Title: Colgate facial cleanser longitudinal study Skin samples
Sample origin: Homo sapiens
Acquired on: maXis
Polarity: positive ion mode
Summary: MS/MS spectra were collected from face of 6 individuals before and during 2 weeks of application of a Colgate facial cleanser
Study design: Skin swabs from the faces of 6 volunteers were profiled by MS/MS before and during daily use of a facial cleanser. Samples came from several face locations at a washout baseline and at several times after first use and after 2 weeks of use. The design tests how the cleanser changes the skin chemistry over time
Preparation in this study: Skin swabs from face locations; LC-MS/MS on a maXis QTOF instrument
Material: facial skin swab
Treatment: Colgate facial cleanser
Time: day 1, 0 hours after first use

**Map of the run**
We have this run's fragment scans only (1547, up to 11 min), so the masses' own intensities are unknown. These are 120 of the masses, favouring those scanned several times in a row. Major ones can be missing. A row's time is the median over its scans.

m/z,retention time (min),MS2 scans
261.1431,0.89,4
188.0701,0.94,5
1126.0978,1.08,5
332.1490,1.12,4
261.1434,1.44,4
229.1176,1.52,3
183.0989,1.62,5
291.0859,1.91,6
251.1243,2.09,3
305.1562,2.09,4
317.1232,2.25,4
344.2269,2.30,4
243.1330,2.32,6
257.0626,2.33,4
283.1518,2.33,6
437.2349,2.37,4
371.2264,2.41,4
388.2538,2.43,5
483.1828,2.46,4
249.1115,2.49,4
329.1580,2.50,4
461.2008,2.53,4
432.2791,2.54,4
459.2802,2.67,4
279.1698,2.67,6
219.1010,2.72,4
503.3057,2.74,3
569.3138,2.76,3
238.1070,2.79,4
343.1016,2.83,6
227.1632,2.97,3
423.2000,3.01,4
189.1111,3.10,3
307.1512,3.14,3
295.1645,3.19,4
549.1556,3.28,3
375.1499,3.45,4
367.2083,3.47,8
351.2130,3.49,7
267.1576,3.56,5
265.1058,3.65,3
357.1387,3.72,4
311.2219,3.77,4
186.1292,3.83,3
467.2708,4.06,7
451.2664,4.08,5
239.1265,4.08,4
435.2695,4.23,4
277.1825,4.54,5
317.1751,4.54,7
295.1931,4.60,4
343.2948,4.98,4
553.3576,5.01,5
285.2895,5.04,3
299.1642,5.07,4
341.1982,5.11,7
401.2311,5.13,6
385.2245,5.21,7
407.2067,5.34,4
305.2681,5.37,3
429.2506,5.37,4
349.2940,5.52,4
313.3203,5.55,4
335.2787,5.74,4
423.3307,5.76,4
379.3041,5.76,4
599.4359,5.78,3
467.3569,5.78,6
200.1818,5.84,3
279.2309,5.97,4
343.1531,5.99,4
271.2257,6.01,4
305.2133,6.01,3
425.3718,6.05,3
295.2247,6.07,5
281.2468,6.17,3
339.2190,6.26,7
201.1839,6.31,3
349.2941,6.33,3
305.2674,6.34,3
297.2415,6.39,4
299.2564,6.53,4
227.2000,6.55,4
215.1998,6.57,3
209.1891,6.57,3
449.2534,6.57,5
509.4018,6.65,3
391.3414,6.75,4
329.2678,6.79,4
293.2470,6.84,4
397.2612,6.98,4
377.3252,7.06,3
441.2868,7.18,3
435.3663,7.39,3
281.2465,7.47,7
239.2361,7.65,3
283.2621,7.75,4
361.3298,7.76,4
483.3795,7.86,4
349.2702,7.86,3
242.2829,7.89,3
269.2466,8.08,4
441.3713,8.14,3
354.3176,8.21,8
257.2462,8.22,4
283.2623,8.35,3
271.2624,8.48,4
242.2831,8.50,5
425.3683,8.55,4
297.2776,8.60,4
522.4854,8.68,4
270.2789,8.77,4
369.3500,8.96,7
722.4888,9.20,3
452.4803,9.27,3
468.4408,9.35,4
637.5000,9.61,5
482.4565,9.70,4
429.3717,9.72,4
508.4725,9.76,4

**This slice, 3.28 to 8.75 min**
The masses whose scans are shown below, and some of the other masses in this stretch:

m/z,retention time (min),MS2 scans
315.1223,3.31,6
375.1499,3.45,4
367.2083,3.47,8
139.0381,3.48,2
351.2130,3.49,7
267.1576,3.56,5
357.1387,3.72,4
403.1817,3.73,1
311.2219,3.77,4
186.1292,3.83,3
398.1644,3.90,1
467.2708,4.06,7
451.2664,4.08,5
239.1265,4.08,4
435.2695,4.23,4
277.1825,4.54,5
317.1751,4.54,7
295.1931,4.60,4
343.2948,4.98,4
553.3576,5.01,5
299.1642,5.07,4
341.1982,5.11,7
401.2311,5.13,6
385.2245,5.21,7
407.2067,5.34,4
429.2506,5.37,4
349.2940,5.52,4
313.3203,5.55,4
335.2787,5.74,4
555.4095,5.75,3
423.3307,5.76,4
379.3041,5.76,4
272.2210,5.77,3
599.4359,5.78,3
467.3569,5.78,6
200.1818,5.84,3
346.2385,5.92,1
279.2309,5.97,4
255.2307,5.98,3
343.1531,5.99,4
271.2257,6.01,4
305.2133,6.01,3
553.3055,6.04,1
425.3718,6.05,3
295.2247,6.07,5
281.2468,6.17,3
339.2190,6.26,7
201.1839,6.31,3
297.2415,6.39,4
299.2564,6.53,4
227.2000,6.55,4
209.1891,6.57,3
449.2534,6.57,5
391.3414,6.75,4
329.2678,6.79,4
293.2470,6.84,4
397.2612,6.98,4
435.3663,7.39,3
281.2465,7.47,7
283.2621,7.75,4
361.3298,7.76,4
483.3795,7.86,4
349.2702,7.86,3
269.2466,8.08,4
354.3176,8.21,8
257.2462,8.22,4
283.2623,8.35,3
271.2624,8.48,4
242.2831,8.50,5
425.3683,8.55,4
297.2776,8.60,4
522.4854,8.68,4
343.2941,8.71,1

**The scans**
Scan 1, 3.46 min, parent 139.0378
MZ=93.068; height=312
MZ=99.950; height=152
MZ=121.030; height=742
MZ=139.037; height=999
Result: Ion formula probably C7H7O3+. A better scan would help confirm this.

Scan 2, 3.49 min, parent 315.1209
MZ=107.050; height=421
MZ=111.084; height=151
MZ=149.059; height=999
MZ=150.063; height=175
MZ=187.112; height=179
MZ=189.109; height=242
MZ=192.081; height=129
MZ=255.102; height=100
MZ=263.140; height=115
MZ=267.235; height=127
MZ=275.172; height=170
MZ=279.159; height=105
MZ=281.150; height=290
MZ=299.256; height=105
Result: Ion formula probably C18H19O5+. Some main peaks are unassigned, so the spectrum may be mixed.

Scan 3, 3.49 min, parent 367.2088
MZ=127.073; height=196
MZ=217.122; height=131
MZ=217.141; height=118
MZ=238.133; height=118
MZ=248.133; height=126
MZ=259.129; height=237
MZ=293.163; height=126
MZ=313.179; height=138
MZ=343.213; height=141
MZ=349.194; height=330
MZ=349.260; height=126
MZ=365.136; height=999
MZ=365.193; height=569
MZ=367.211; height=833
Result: Ion formula probably C18H32NaO6+. A better scan would help confirm this.

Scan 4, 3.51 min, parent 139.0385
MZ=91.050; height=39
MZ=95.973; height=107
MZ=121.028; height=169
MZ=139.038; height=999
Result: Ion C7H7O3+, likely [M+H]+ of C7H6O3; structure open. Estimated probability 0.89.
Annotated peaks: 139.038 C7H7O3+ precursor; 121.028 C7H5O2+
Candidates for C7H6O3 [M+H]+, with the chance of each: Salicylic acid, O=C(O)c1ccccc1O: 37%; 2-ethenyl-3-(oxomethylidene)cyclopropane-1-carboxylic acid, C=CC1C(=C=O)C1C(=O)O: 6%; none of these: 57%

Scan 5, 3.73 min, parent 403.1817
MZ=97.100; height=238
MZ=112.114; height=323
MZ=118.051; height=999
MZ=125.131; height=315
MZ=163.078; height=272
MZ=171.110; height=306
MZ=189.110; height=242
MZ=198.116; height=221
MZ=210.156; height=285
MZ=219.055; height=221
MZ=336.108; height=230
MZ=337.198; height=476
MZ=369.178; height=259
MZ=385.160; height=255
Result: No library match. Formula: undetermined. Small ions: 97.100 C7H13+.

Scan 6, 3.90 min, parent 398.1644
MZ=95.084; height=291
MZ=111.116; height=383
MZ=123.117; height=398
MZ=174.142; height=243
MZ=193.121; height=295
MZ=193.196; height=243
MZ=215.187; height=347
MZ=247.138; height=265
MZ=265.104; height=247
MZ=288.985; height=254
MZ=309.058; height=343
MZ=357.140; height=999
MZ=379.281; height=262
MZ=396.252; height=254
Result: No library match. Formula: undetermined. Small ions: 123.117 C9H15+, 111.116 C8H15+.

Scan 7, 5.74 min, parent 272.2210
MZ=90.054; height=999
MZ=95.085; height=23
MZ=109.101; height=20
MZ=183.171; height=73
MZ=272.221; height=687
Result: [M+H]+ of C15H29NO3; probably 2-(dodecanoylamino)propanoic acid, CCCCCCCCCCCC(=O)NC(C)C(=O)O or a near isomer. Estimated probability 0.82. Class: Carboxylic acids and derivatives.
Annotated peaks: 272.221 C15H30NO3+ precursor; 90.054 C3H8NO2+
Candidates for C15H29NO3 [M+H]+, with the chance of each: 2-(dodecanoylamino)propanoic acid, CCCCCCCCCCCC(=O)NC(C)C(=O)O: 40%; N-Dodecanoyl-N-methylglycine, CCCCCCCCCCCC(=O)N(C)CC(=O)O: 17%; none of these: 43%

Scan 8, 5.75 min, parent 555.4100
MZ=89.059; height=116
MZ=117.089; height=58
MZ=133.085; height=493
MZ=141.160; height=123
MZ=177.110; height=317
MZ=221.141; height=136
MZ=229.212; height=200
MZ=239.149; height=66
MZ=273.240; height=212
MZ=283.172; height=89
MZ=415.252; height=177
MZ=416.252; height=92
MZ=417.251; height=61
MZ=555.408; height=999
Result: Ion formula probably C28H59O10+. A better scan would help confirm this. Estimated probability 0.82.
Annotated peaks: 555.408 C28H59O10+ precursor; 415.252 C18H39O10+; 273.240 C16H33O3+; 239.149 C10H23O6+; 133.085 C6H13O3+; 89.059 C4H9O2+
Candidates for C28H58O10 [M+H]+, with the chance of each: OCCOCCOCCOCCOCCCCCCCCCCCCOCCOCCOCCOCCO: 14%; CCCCCCCCCCOCCOCCOCCOCCOCCOCCOCCOCCOCCO: 13%; none of these: 73%

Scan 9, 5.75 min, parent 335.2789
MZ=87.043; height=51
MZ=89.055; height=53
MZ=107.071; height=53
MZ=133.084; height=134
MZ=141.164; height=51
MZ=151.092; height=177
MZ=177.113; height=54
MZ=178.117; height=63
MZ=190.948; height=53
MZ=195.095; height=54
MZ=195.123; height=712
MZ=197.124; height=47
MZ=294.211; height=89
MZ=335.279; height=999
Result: Tentatively 2-[2-[2-(2-decoxyethoxy)ethoxy]ethoxy]ethanol, CCCCCCCCCCOCCOCCOCCOCCO or a related isomer (C18H38O5, [M+H]+). Estimated probability 0.51. Class: Organooxygen compounds.
Annotated peaks: 335.279 C18H39O5+ precursor; 195.123 C8H19O5+; 141.164 C10H21+; 107.071 C4H11O3+; 87.043 C4H7O2+
Candidates for C18H38O5 [M+H]+, with the chance of each: 2-[2-[2-(2-decoxyethoxy)ethoxy]ethoxy]ethanol, CCCCCCCCCCOCCOCCOCCOCCO: 37%; 2-[2-[2-[2-(2-methylnonoxy)ethoxy]ethoxy]ethoxy]ethanol, CCCCCCCC(C)COCCOCCOCCOCCO: 6%; 2-[2-[2-(2-decan-3-yloxyethoxy)ethoxy]ethoxy]ethanol, CCCCCCCC(CC)OCCOCCOCCOCCO: 5%; 2-[2-[2-[2-(3-methylnonoxy)ethoxy]ethoxy]ethoxy]ethanol, CCCCCCC(C)CCOCCOCCOCCOCCO: 5%; 2-[2-[2-(2-decan-5-yloxyethoxy)ethoxy]ethoxy]ethanol, CCCCCC(CCCC)OCCOCCOCCOCCO: 4%; none of these: 43%

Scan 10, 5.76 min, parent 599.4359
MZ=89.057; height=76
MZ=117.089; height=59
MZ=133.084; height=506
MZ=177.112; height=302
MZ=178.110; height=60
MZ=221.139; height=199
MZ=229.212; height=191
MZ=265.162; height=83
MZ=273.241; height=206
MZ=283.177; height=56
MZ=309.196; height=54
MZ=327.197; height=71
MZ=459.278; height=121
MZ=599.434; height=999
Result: Ion C30H63O11+, likely [M+H]+ of C30H62O11; structure open. Estimated probability 0.93. Class: Organooxygen compounds.
Annotated peaks: 599.434 C30H63O11+ precursor; 459.278 C20H43O11+; 327.197 C21H27O3+; 283.177 C12H27O7+; 273.241 C16H33O3+; 265.162 C12H25O6+; 221.139 C10H21O5+; 177.112 C8H17O4+
Candidates for C30H62O11 [M+H]+, with the chance of each: CCCCCCCCCCOCCOCCOCCOCCOCCOCCOCCOCCOCCOCCO: 43%; none of these: 57%

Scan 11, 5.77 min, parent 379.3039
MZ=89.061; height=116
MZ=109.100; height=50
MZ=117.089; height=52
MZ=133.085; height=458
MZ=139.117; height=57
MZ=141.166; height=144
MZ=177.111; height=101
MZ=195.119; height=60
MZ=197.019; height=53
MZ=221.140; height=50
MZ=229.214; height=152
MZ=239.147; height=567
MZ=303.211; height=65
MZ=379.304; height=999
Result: Ion C20H43O6+, likely [M+H]+ of C20H42O6; structure open. A better scan would help confirm this. Estimated probability 0.86.
Annotated peaks: 379.304 C20H43O6+ precursor; 239.147 C10H23O6+; 229.214 C14H29O2+; 177.111 C8H17O4+; 133.085 C6H13O3+; 109.100 C8H13+; 89.061 C4H9O2+
Candidates for C20H42O6 [M+H]+, with the chance of each: 2-[2-[2-[2-(2-decoxyethoxy)ethoxy]ethoxy]ethoxy]ethanol, CCCCCCCCCCOCCOCCOCCOCCOCCO: 30%; CC(C)CCCCCCCOCCOCCOCCOCCOCCO: 4%; CCCCCCCCC(C)OCCOCCOCCOCCOCCO: 4%; CCCCCCC(C)CCOCCOCCOCCOCCOCCO: 3%; CCCCCCC(CCC)OCCOCCOCCOCCOCCO: 3%; none of these: 56%

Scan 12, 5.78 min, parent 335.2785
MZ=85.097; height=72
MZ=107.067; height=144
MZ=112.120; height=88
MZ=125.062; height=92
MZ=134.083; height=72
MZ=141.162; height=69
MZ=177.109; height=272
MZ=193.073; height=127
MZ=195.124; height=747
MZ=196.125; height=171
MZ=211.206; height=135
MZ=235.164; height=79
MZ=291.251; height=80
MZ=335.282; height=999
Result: Ion C18H39O5+, likely [M+H]+ of C18H38O5; structure open.

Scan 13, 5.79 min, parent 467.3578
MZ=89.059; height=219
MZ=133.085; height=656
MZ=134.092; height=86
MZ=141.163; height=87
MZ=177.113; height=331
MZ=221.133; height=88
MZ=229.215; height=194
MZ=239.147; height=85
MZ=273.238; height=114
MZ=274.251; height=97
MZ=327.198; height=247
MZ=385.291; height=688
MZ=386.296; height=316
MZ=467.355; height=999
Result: Ion C24H51O8+, likely [M+H]+ of C24H50O8; structure open. Estimated probability 0.91. Class: Organooxygen compounds.
Annotated peaks: 467.355 C24H51O8+ precursor; 327.198 C14H31O8+; 239.147 C10H23O6+; 229.215 C14H29O2+; 177.113 C8H17O4+; 141.163 C10H21+; 133.085 C6H13O3+; 89.059 C4H9O2+
Candidates for C24H50O8 [M+H]+, with the chance of each: CCCCCCCCCCOCCOCCOCCOCCOCCOCCOCCO: 48%; CC(C)CCCCCCCOCCOCCOCCOCCOCCOCCOCCO: 5%; none of these: 47%

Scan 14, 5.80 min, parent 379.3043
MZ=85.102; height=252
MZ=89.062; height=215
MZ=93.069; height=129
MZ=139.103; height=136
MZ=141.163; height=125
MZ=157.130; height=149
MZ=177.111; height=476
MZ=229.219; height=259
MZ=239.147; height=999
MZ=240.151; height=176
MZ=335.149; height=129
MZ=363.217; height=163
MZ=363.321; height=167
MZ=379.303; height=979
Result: Ion C20H43O6+, likely [M+H]+ of C20H42O6; structure open. A better scan would help confirm this. Estimated probability 0.75.
Annotated peaks: 379.303 C20H43O6+ precursor; 239.147 C10H23O6+; 177.111 C8H17O4+; 141.163 C10H21+; 93.069 C7H9+; 85.102 C6H13+
Candidates for C20H42O6 [M+H]+, with the chance of each: 2-[2-[2-[2-(2-decoxyethoxy)ethoxy]ethoxy]ethoxy]ethanol, CCCCCCCCCCOCCOCCOCCOCCOCCO: 28%; CC(C)CCCCCCCOCCOCCOCCOCCOCCO: 6%; CCCCCCC(C)CCOCCOCCOCCOCCOCCO: 5%; CCCCCCCC(C)COCCOCCOCCOCCOCCO: 3%; none of these: 58%

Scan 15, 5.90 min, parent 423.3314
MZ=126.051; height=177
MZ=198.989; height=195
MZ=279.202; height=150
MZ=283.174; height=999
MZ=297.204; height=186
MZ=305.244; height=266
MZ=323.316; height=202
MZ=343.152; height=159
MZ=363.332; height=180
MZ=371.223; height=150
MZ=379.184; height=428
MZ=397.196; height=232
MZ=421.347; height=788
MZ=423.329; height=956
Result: Ion formula probably C22H47O7+. A better scan would help confirm this.

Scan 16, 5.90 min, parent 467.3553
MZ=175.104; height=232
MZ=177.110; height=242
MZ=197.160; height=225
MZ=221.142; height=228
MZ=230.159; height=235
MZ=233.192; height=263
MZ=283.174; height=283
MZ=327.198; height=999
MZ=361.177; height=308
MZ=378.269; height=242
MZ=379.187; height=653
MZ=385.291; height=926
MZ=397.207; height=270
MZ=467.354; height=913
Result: Ion formula probably C24H51O8+. Some main peaks are unassigned, so the spectrum may be mixed.

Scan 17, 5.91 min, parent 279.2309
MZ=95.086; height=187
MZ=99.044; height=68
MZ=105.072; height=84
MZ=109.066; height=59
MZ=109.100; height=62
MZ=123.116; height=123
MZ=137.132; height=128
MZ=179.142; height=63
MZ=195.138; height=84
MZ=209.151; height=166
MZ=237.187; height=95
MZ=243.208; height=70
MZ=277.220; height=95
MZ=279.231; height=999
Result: The ion is C18H31O2+.

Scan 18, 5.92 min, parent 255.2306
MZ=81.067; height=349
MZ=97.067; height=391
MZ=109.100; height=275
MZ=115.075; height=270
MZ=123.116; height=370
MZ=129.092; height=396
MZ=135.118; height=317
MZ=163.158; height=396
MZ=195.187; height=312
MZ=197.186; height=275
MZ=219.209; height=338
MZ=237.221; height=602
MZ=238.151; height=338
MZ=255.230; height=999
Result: Ion C16H31O2+, likely [M+H]+ of C16H30O2; structure open.

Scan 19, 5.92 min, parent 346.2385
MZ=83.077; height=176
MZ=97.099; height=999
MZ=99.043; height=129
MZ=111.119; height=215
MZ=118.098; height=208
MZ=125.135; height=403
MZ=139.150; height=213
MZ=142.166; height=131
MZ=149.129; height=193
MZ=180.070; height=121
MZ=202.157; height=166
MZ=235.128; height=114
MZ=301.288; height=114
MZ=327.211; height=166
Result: Ion formula probably C18H36NO3S+. A better scan would help confirm this. Some main peaks are unassigned, so the spectrum may be mixed.

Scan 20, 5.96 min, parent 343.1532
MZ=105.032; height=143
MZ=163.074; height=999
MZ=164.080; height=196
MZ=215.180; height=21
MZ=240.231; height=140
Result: Tentatively Di(propylene glycol) dibenzoate, CC(COCC(C)OC(=O)c1ccccc1)OC(=O)c1ccccc1 (C20H22O5, [M+H]+). Estimated probability 0.60. Class: Benzene and substituted derivatives.
Annotated peaks: 163.074 C10H11O2+; 105.032 C7H5O+
Candidates for C20H22O5 [M+H]+, with the chance of each: Di(propylene glycol) dibenzoate, CC(COCC(C)OC(=O)c1ccccc1)OC(=O)c1ccccc1: 60%; 2-(2-benzoyloxypropoxy)propyl benzoate, CC(COC(=O)c1ccccc1)OCC(C)OC(=O)c1ccccc1: 11%; 3-(3-benzoyloxypropoxy)propyl benzoate, O=C(OCCCOCCCOC(=O)c1ccccc1)c1ccccc1: 10%; 2-(1-benzoyloxypropan-2-yloxy)propyl benzoate, CC(COC(=O)c1ccccc1)OC(C)COC(=O)c1ccccc1: 9%; none of these: 10%

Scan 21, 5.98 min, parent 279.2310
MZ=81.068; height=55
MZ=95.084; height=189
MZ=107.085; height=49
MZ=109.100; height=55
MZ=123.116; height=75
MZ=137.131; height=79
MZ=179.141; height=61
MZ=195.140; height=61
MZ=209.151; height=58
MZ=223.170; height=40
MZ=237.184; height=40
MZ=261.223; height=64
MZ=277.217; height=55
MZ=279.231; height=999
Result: Ion formula probably C18H31O2+. A better scan would help confirm this.

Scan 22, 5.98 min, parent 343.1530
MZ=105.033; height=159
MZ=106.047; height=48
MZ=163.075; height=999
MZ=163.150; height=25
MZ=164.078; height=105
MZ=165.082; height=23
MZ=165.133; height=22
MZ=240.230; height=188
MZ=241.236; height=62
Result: [M+H]+ of C20H22O5; probably Di(propylene glycol) dibenzoate, CC(COCC(C)OC(=O)c1ccccc1)OC(=O)c1ccccc1 or a near isomer. A better scan would help confirm this. Estimated probability 0.70.
Annotated peaks: 163.075 C10H11O2+; 105.033 C7H5O+
Candidates for C20H22O5 [M+H]+, with the chance of each: Di(propylene glycol) dibenzoate, CC(COCC(C)OC(=O)c1ccccc1)OC(=O)c1ccccc1: 38%; none of these: 62%

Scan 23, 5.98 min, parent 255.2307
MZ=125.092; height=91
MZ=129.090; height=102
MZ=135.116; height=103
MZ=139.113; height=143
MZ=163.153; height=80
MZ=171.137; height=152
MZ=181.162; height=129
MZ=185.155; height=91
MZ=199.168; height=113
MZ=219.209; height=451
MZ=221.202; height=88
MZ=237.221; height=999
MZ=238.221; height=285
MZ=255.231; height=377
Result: Ion C16H31O2+, likely [M+H]+ of C16H30O2; structure open. Estimated probability 0.75.
Annotated peaks: 255.231 C16H31O2+ precursor; 237.221 C16H29O+; 219.209 C16H27+; 199.168 C12H23O2+; 171.137 C10H19O2+; 135.116 C10H15+; 129.090 C7H13O2+
Candidates for C16H30O2 [M+H]+, with the chance of each: 9-octyloxonan-2-one, CCCCCCCCC1CCCCCCC(=O)O1: 14%; none of these: 86%

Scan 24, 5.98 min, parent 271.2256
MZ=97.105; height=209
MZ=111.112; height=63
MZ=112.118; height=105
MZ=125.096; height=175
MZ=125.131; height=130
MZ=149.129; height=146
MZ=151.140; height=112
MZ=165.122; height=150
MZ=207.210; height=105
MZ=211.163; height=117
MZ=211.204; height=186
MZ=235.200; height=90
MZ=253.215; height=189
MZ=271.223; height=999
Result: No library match. Formula: undetermined. Losses from the precursor: H2O to 253.215, C2H4O2 to 211.204, CH2O2 + H2O to 207.210.

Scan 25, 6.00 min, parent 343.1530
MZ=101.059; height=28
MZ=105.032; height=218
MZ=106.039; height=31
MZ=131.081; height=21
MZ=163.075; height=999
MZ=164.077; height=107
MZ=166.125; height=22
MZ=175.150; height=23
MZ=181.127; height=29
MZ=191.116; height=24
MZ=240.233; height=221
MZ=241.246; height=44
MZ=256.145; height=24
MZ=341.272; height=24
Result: [M+H]+ of C20H22O5; probably Di(propylene glycol) dibenzoate, CC(COCC(C)OC(=O)c1ccccc1)OC(=O)c1ccccc1 or a near isomer. A better scan would help confirm this. Estimated probability 0.70.
Annotated peaks: 163.075 C10H11O2+; 105.032 C7H5O+
Candidates for C20H22O5 [M+H]+, with the chance of each: Di(propylene glycol) dibenzoate, CC(COCC(C)OC(=O)c1ccccc1)OC(=O)c1ccccc1: 38%; none of these: 62%

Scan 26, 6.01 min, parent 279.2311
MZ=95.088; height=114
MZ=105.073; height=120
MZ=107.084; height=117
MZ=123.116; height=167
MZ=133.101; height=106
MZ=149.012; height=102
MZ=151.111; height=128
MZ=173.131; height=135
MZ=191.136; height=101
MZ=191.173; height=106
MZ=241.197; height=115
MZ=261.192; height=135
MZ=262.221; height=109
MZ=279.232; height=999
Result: Ion formula probably C18H31O2+.

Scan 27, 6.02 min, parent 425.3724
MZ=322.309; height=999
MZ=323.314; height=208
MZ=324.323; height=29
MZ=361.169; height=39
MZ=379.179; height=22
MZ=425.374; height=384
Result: Tentatively CCCCCCCCC=CCCCCCCCC(=O)NCCC[N+](C)(C)CC(=O)[O-] or a related isomer (C25H48N2O3, [M+H]+). Estimated probability 0.69.
Annotated peaks: 425.374 C25H49N2O3+ precursor; 322.309 C21H40NO+

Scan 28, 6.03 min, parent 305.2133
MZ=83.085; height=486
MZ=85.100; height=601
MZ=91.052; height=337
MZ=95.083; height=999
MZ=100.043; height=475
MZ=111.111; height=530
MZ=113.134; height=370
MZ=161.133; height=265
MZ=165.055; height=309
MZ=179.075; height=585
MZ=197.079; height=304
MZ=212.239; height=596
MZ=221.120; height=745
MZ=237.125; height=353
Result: Ion formula probably C19H29O3+. Possibly formed in the source. Some main peaks are unassigned, so the spectrum may be mixed.

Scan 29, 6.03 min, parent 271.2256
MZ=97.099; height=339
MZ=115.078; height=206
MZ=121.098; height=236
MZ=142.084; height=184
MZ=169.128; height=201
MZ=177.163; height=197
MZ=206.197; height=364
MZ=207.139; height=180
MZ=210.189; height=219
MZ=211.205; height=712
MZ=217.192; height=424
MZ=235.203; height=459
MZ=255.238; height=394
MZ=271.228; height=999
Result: Ion formula probably C16H31O3+.

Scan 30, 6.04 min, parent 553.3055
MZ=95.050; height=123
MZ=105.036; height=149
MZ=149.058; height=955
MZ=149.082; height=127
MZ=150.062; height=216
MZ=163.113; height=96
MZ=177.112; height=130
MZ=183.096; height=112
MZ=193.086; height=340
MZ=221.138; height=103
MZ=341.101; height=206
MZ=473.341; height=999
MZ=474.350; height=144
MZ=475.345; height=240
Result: Tentatively CCCCCCCCCCCCOCCOCCOCCOCCOCCOCCOS(=O)(=O)O or a related isomer (C24H50O10S, [M+Na]+). Estimated probability 0.57. Class: Organic sulfuric acids and derivatives. A better scan would help confirm this.
Annotated peaks: 473.341 C24H50NaO7+; 221.138 C10H21O5+; 193.086 C11H13O3+; 177.112 C8H17O4+; 149.082 C6H13O4+; 149.058 C9H9O2+; 105.036 C4H9OS+; 95.050 C6H7O+

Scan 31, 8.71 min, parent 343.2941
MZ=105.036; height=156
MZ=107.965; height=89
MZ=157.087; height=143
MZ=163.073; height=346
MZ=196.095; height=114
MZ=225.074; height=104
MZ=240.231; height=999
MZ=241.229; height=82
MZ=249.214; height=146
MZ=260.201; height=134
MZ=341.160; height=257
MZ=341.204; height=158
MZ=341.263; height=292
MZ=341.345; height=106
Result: Ion formula probably C19H39N2O3+. Some main peaks are unassigned, so the spectrum may be mixed.

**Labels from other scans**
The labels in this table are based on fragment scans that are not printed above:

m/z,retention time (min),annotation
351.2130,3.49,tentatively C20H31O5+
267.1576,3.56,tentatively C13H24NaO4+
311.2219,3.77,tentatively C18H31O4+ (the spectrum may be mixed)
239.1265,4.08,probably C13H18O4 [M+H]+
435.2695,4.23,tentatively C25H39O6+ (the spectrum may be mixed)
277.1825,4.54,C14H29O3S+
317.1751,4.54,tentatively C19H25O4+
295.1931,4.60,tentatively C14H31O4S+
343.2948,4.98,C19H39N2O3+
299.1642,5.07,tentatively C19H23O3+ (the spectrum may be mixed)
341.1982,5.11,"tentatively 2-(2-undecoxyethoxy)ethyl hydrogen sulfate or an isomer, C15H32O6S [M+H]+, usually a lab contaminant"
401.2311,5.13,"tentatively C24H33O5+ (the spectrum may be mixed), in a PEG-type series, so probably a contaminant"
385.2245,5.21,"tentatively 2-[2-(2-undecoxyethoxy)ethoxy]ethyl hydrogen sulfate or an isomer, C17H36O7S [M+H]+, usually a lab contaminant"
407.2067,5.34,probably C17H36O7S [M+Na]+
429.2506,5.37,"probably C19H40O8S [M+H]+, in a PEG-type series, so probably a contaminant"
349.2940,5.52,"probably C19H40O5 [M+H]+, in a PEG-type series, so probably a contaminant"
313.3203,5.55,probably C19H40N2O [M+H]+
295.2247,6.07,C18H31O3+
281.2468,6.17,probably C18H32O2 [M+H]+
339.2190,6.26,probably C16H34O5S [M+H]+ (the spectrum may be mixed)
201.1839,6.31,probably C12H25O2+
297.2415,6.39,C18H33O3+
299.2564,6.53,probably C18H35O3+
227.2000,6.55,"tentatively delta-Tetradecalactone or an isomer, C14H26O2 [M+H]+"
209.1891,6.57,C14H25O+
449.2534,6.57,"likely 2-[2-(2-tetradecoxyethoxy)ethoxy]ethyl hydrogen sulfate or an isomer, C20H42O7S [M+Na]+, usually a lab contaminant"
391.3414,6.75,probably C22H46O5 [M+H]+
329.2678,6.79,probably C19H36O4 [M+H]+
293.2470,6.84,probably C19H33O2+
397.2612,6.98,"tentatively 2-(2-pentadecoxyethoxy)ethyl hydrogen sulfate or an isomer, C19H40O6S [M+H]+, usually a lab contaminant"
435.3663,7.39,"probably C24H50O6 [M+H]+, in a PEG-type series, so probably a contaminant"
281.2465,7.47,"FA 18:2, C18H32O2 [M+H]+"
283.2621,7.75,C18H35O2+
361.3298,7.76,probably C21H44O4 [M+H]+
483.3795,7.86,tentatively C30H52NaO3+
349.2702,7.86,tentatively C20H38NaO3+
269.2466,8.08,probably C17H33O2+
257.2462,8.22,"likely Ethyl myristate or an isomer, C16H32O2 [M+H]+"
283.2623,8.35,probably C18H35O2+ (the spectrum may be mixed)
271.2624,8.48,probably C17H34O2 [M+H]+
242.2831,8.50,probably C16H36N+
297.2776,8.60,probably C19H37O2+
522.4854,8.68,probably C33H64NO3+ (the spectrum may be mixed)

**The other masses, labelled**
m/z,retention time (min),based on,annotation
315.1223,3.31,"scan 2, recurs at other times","tentatively C18H19O5+ (the spectrum may be mixed) (perhaps background, or a peak's tail)"
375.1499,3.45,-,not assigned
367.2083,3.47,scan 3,tentatively C18H32NaO6+
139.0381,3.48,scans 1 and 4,probably C7H6O3 [M+H]+
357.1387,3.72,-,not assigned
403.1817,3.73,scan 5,not assigned
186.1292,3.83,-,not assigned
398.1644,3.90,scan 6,not assigned
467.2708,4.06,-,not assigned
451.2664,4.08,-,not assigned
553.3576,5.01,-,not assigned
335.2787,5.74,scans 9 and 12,"tentatively 2-[2-[2-(2-decoxyethoxy)ethoxy]ethoxy]ethanol or an isomer, C18H38O5 [M+H]+, usually a lab contaminant"
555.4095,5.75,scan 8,"tentatively C28H59O10+, in a PEG-type series, so probably a contaminant"
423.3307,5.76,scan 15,"tentatively C22H47O7+, in a PEG-type series, so probably a contaminant"
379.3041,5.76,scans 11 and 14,"probably C20H42O6 [M+H]+, in a PEG-type series, so probably a contaminant"
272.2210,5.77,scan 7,"likely 2-(dodecanoylamino)propanoic acid or an isomer, C15H29NO3 [M+H]+"
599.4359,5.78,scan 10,"probably C30H62O11 [M+H]+, in a PEG-type series, so probably a contaminant"
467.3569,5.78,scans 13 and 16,"probably C24H50O8 [M+H]+, in a PEG-type series, so probably a contaminant"
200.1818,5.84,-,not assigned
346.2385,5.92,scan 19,tentatively C18H36NO3S+ (the spectrum may be mixed)
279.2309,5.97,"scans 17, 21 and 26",probably C18H31O2+
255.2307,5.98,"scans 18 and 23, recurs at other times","probably C16H30O2 [M+H]+ (perhaps background, or a peak's tail)"
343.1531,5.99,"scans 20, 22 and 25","likely Di(propylene glycol) dibenzoate or an isomer, C20H22O5 [M+H]+, usually a lab contaminant"
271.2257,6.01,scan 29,tentatively C16H31O3+
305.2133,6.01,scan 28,tentatively C19H29O3+ (the spectrum may be mixed)
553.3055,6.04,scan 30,"tentatively CCCCCCCCCCCCOCCOCCOCCOCCOCCOCCOS(=O)(=O)O or an isomer, C24H50O10S [M+Na]+, usually a lab contaminant"
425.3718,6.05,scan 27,"tentatively CCCCCCCCC=CCCCCCCCC(=O)NCCC[N+](C)(C)CC(=O)[O-] or an isomer, C25H48N2O3 [M+H]+, usually a lab contaminant"
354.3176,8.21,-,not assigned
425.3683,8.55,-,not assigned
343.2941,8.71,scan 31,tentatively C19H39N2O3+ (the spectrum may be mixed)